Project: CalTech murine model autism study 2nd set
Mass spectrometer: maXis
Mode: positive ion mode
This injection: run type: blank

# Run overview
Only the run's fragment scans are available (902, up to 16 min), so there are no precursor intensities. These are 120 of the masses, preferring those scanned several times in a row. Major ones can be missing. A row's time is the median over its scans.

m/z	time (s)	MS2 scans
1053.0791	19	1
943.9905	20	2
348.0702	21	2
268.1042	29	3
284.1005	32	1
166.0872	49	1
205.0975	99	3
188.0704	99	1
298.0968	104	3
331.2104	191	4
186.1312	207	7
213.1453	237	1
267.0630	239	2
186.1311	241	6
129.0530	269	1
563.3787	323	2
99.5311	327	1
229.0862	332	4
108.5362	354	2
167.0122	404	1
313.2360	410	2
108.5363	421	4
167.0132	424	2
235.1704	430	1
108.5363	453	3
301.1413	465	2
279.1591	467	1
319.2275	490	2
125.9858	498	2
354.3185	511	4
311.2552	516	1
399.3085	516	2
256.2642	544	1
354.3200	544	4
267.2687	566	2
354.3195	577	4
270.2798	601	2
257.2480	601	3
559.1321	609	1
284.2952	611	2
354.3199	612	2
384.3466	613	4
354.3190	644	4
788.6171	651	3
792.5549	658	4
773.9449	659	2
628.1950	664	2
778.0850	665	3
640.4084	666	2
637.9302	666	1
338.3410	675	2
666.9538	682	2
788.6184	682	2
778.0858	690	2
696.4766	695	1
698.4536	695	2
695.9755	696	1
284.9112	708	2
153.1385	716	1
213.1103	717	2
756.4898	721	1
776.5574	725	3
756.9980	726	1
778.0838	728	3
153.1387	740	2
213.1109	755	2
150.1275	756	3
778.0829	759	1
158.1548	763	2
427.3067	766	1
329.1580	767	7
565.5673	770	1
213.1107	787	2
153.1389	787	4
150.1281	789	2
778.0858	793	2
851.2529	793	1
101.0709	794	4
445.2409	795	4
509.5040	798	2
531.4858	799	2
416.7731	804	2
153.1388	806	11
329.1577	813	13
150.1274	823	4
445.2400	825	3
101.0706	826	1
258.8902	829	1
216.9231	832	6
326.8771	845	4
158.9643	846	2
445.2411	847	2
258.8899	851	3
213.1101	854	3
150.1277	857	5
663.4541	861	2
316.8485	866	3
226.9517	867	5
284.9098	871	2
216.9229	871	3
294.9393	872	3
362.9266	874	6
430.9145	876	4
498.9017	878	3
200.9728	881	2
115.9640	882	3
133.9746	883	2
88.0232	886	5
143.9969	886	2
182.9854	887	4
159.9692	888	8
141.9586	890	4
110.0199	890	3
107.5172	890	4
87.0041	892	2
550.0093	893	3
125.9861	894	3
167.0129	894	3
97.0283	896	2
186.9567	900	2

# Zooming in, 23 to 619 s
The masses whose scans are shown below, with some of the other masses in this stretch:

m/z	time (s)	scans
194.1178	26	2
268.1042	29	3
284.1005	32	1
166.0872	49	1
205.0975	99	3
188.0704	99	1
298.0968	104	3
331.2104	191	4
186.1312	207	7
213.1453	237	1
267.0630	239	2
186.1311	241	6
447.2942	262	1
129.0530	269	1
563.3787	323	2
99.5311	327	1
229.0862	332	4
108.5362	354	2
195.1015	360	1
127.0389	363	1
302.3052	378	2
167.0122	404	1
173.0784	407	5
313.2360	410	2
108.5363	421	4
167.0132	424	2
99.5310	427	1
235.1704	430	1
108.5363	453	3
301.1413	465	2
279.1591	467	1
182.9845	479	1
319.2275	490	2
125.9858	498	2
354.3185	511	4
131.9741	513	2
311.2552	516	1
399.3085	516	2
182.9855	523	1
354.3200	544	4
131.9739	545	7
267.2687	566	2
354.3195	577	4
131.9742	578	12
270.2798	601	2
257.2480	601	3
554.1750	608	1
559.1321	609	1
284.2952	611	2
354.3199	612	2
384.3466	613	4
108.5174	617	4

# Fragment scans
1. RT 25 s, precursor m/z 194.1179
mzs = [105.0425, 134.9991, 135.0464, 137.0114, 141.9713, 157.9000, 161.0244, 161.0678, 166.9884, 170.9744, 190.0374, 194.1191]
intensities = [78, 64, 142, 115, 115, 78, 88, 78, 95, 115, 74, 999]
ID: Tentative composition C11H16NO2+. A better scan would help confirm this.

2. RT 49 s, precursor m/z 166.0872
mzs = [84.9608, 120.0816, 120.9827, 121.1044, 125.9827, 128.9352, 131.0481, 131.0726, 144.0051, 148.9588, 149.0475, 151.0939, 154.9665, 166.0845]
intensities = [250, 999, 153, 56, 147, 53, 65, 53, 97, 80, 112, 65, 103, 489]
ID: Likely formula C9H11NO2 ([M+H]+, ion C9H12NO2+).
Peak assignments:
- m/z 120.0816 C8H10N+
Possible structures for C9H11NO2 [M+H]+ (probability):
- Phenylalanine, NC(Cc1ccccc1)C(=O)O 0.37
- 2,3,5,6-tetrahydro-1H-indole-2-carboxylic acid, O=C(O)C1CC2=CCCC=C2N1 0.04
- something else 0.59

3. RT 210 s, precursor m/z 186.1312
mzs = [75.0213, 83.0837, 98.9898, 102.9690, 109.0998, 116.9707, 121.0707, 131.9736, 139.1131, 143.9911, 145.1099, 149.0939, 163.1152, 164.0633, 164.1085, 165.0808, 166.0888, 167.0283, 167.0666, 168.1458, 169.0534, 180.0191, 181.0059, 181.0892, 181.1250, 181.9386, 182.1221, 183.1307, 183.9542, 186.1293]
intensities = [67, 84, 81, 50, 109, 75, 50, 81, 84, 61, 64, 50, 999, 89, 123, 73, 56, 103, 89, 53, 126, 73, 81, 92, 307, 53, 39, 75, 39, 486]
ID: No formula scored well. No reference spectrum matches.

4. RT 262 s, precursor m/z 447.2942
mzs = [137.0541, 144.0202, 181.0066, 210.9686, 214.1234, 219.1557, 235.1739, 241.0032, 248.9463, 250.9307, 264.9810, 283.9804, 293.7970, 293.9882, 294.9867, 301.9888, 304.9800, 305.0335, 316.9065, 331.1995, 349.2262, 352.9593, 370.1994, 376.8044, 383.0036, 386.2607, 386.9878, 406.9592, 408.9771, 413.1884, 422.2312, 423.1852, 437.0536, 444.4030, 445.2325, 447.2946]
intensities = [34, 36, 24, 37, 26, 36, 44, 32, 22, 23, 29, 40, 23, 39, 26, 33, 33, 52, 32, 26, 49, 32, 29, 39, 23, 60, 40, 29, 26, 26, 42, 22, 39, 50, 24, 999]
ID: Tentative composition C21H44NaO8+. This ion alone may not settle the call.

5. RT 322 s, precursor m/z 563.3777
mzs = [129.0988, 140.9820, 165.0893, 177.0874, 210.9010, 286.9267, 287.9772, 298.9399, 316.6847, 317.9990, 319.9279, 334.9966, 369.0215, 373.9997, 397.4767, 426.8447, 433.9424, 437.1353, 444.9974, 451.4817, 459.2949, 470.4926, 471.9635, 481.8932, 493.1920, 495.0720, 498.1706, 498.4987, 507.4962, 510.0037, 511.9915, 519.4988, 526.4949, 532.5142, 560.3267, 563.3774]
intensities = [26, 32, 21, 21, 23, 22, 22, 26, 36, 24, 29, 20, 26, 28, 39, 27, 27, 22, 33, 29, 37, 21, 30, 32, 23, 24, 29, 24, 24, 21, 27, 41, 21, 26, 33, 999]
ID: Tentative composition C27H56NaO10+. This ion alone may not settle the call.

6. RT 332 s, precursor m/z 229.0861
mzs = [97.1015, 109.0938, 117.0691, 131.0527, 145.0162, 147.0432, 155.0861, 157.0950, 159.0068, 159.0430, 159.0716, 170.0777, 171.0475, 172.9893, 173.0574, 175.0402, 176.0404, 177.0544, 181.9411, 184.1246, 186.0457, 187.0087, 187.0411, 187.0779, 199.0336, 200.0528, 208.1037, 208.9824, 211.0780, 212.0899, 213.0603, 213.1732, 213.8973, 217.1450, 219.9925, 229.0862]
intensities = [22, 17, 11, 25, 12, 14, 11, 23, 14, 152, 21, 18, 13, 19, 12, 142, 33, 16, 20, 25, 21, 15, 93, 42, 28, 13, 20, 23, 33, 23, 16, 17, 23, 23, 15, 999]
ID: Likely formula C14H12O3 ([M+H]+, ion C14H13O3+).

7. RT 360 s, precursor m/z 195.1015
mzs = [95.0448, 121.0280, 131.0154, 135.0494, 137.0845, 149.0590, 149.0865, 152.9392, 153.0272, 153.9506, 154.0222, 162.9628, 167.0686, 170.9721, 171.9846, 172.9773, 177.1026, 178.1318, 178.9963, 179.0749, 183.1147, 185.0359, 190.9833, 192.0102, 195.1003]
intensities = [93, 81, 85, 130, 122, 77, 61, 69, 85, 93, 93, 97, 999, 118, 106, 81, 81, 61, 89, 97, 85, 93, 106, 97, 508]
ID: Likely formula C11H14O3 ([M+H]+, ion C11H15O3+).

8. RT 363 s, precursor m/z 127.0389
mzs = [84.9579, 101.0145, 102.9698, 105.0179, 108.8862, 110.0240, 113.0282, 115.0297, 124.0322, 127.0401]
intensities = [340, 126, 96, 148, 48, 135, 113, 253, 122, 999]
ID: No formula scored well. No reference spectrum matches.

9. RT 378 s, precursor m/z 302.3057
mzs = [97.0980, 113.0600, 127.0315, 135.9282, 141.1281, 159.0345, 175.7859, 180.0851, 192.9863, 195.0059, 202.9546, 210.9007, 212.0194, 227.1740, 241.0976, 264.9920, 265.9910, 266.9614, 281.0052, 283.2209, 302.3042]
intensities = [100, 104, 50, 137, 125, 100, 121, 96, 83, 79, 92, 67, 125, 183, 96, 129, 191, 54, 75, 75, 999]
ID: Tentative composition C18H40NO2+.

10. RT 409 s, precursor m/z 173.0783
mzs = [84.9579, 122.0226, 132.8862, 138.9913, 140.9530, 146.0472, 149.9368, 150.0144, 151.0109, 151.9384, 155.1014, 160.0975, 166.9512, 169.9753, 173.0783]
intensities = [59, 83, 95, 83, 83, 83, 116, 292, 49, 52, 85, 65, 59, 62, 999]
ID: Tentative composition C6H14NaO4+. The call may need more than this one scan.

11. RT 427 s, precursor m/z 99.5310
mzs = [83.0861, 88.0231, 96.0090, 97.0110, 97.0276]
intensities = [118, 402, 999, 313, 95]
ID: No formula scored well. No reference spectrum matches.

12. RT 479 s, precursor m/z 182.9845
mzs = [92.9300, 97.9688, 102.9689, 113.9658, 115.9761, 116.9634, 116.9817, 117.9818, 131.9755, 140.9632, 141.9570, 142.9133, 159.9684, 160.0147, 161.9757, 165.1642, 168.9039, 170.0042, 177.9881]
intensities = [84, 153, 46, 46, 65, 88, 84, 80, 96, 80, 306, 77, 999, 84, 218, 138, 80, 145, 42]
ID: Likely inorganic or metal-containing ion.

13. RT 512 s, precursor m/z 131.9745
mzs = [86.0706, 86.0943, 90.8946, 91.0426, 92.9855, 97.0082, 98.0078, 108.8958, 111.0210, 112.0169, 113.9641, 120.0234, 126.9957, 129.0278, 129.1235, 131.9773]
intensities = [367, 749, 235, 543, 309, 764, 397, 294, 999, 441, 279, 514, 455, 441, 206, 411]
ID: Neutral losses: H2O to 113.9641. No formula scored well. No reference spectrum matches.

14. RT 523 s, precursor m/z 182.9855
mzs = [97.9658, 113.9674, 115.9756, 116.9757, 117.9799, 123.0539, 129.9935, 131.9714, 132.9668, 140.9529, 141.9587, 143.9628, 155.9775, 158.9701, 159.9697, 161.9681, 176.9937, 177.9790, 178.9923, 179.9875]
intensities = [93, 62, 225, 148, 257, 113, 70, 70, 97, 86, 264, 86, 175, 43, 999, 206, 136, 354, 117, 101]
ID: Likely inorganic or metal-containing ion.

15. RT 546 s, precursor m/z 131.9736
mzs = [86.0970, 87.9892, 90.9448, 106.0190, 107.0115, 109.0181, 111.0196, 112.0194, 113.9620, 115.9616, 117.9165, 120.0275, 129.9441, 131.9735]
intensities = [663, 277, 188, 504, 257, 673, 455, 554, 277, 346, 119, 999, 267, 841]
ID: Neutral losses: H2O to 113.9620. No formula scored well. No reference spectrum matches.

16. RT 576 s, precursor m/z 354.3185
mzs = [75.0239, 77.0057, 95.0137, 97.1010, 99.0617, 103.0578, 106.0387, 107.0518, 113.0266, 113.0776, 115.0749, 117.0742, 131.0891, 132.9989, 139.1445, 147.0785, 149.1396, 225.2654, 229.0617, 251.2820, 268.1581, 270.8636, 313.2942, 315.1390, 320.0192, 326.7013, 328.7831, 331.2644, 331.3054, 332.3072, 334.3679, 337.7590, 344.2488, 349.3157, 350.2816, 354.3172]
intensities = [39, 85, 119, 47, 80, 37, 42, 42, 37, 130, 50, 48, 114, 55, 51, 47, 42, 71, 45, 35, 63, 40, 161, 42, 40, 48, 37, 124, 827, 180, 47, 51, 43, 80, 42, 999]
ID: No formula scored well. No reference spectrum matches.

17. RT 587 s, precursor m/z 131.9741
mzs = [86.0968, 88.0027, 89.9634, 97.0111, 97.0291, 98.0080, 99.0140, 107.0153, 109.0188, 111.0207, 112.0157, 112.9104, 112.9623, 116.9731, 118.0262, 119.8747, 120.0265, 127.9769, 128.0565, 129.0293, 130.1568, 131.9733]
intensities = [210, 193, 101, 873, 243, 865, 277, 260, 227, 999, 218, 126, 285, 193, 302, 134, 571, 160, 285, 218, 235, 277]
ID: Neutral losses: C2H2O to 89.9634. No formula scored well. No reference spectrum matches.

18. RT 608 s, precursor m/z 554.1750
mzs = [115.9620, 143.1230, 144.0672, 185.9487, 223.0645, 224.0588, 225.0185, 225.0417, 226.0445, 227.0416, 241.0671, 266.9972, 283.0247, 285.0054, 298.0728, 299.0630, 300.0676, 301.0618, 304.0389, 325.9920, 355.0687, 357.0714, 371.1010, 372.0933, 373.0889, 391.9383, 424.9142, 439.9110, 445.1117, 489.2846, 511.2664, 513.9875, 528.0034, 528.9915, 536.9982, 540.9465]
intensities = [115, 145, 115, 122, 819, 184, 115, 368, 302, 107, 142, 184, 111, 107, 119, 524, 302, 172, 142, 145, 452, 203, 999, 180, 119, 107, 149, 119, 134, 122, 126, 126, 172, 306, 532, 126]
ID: Likely siloxane background ion. A better scan would help confirm this.

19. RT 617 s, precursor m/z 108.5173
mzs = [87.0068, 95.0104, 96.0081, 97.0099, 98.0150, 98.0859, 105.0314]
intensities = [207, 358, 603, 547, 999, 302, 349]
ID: No formula scored well. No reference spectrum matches.

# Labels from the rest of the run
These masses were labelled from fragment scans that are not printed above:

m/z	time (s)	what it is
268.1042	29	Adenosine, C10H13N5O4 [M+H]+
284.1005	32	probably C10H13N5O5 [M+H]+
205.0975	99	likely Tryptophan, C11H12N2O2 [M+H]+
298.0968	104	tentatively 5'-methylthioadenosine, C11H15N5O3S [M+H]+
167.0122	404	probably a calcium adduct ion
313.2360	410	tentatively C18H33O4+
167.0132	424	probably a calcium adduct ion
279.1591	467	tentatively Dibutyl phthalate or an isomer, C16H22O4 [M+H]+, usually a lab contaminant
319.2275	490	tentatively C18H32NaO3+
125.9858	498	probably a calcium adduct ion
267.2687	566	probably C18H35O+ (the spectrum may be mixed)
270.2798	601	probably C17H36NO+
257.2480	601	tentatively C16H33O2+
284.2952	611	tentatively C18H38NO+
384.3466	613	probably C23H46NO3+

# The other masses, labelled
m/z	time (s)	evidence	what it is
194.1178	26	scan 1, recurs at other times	tentatively C11H16NO2+ (perhaps background, or a peak's tail)
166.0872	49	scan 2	probably C9H11NO2 [M+H]+
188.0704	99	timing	probably [M+H-NH3]+ of the molecule that gives 205.0975 (likely Tryptophan)
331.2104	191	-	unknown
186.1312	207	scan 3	unknown
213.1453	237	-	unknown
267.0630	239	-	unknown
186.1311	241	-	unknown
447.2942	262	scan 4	tentatively C21H44NaO8+
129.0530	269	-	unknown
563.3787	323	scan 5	tentatively C27H56NaO10+
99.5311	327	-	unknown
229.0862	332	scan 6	probably C14H12O3 [M+H]+
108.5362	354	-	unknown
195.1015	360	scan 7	probably C11H14O3 [M+H]+
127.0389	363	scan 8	unknown
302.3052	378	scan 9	tentatively C18H40NO2+
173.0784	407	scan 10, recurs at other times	tentatively C6H14NaO4+ (perhaps background, or a peak's tail)
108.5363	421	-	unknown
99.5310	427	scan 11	unknown
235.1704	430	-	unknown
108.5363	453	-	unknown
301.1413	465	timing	probably [M+Na]+ of the molecule that gives 279.1591 (tentatively Dibutyl phthalate or an isomer), usually a lab contaminant
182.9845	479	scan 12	probably an inorganic or metal-containing ion
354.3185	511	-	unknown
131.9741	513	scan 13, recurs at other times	unknown (perhaps background, or a peak's tail)
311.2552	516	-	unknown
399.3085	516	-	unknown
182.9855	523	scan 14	probably an inorganic or metal-containing ion
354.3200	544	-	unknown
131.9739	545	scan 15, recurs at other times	unknown (perhaps background, or a peak's tail)
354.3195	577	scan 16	unknown
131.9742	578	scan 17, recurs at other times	unknown (perhaps background, or a peak's tail)
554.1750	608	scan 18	probably a siloxane background ion
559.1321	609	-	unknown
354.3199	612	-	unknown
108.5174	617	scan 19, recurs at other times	unknown (perhaps background, or a peak's tail)

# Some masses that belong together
- At 99 s, 2 masses probably come from one molecule, likely Tryptophan (C11H12N2O2): 205.0975 [M+H]+ and 188.0704 [M+H-NH3]+.
- At 467 s, 2 masses probably come from one molecule, tentatively Dibutyl phthalate or an isomer (C16H22O4), usually a lab contaminant: 279.1591 [M+H]+ and 301.1413 [M+Na]+.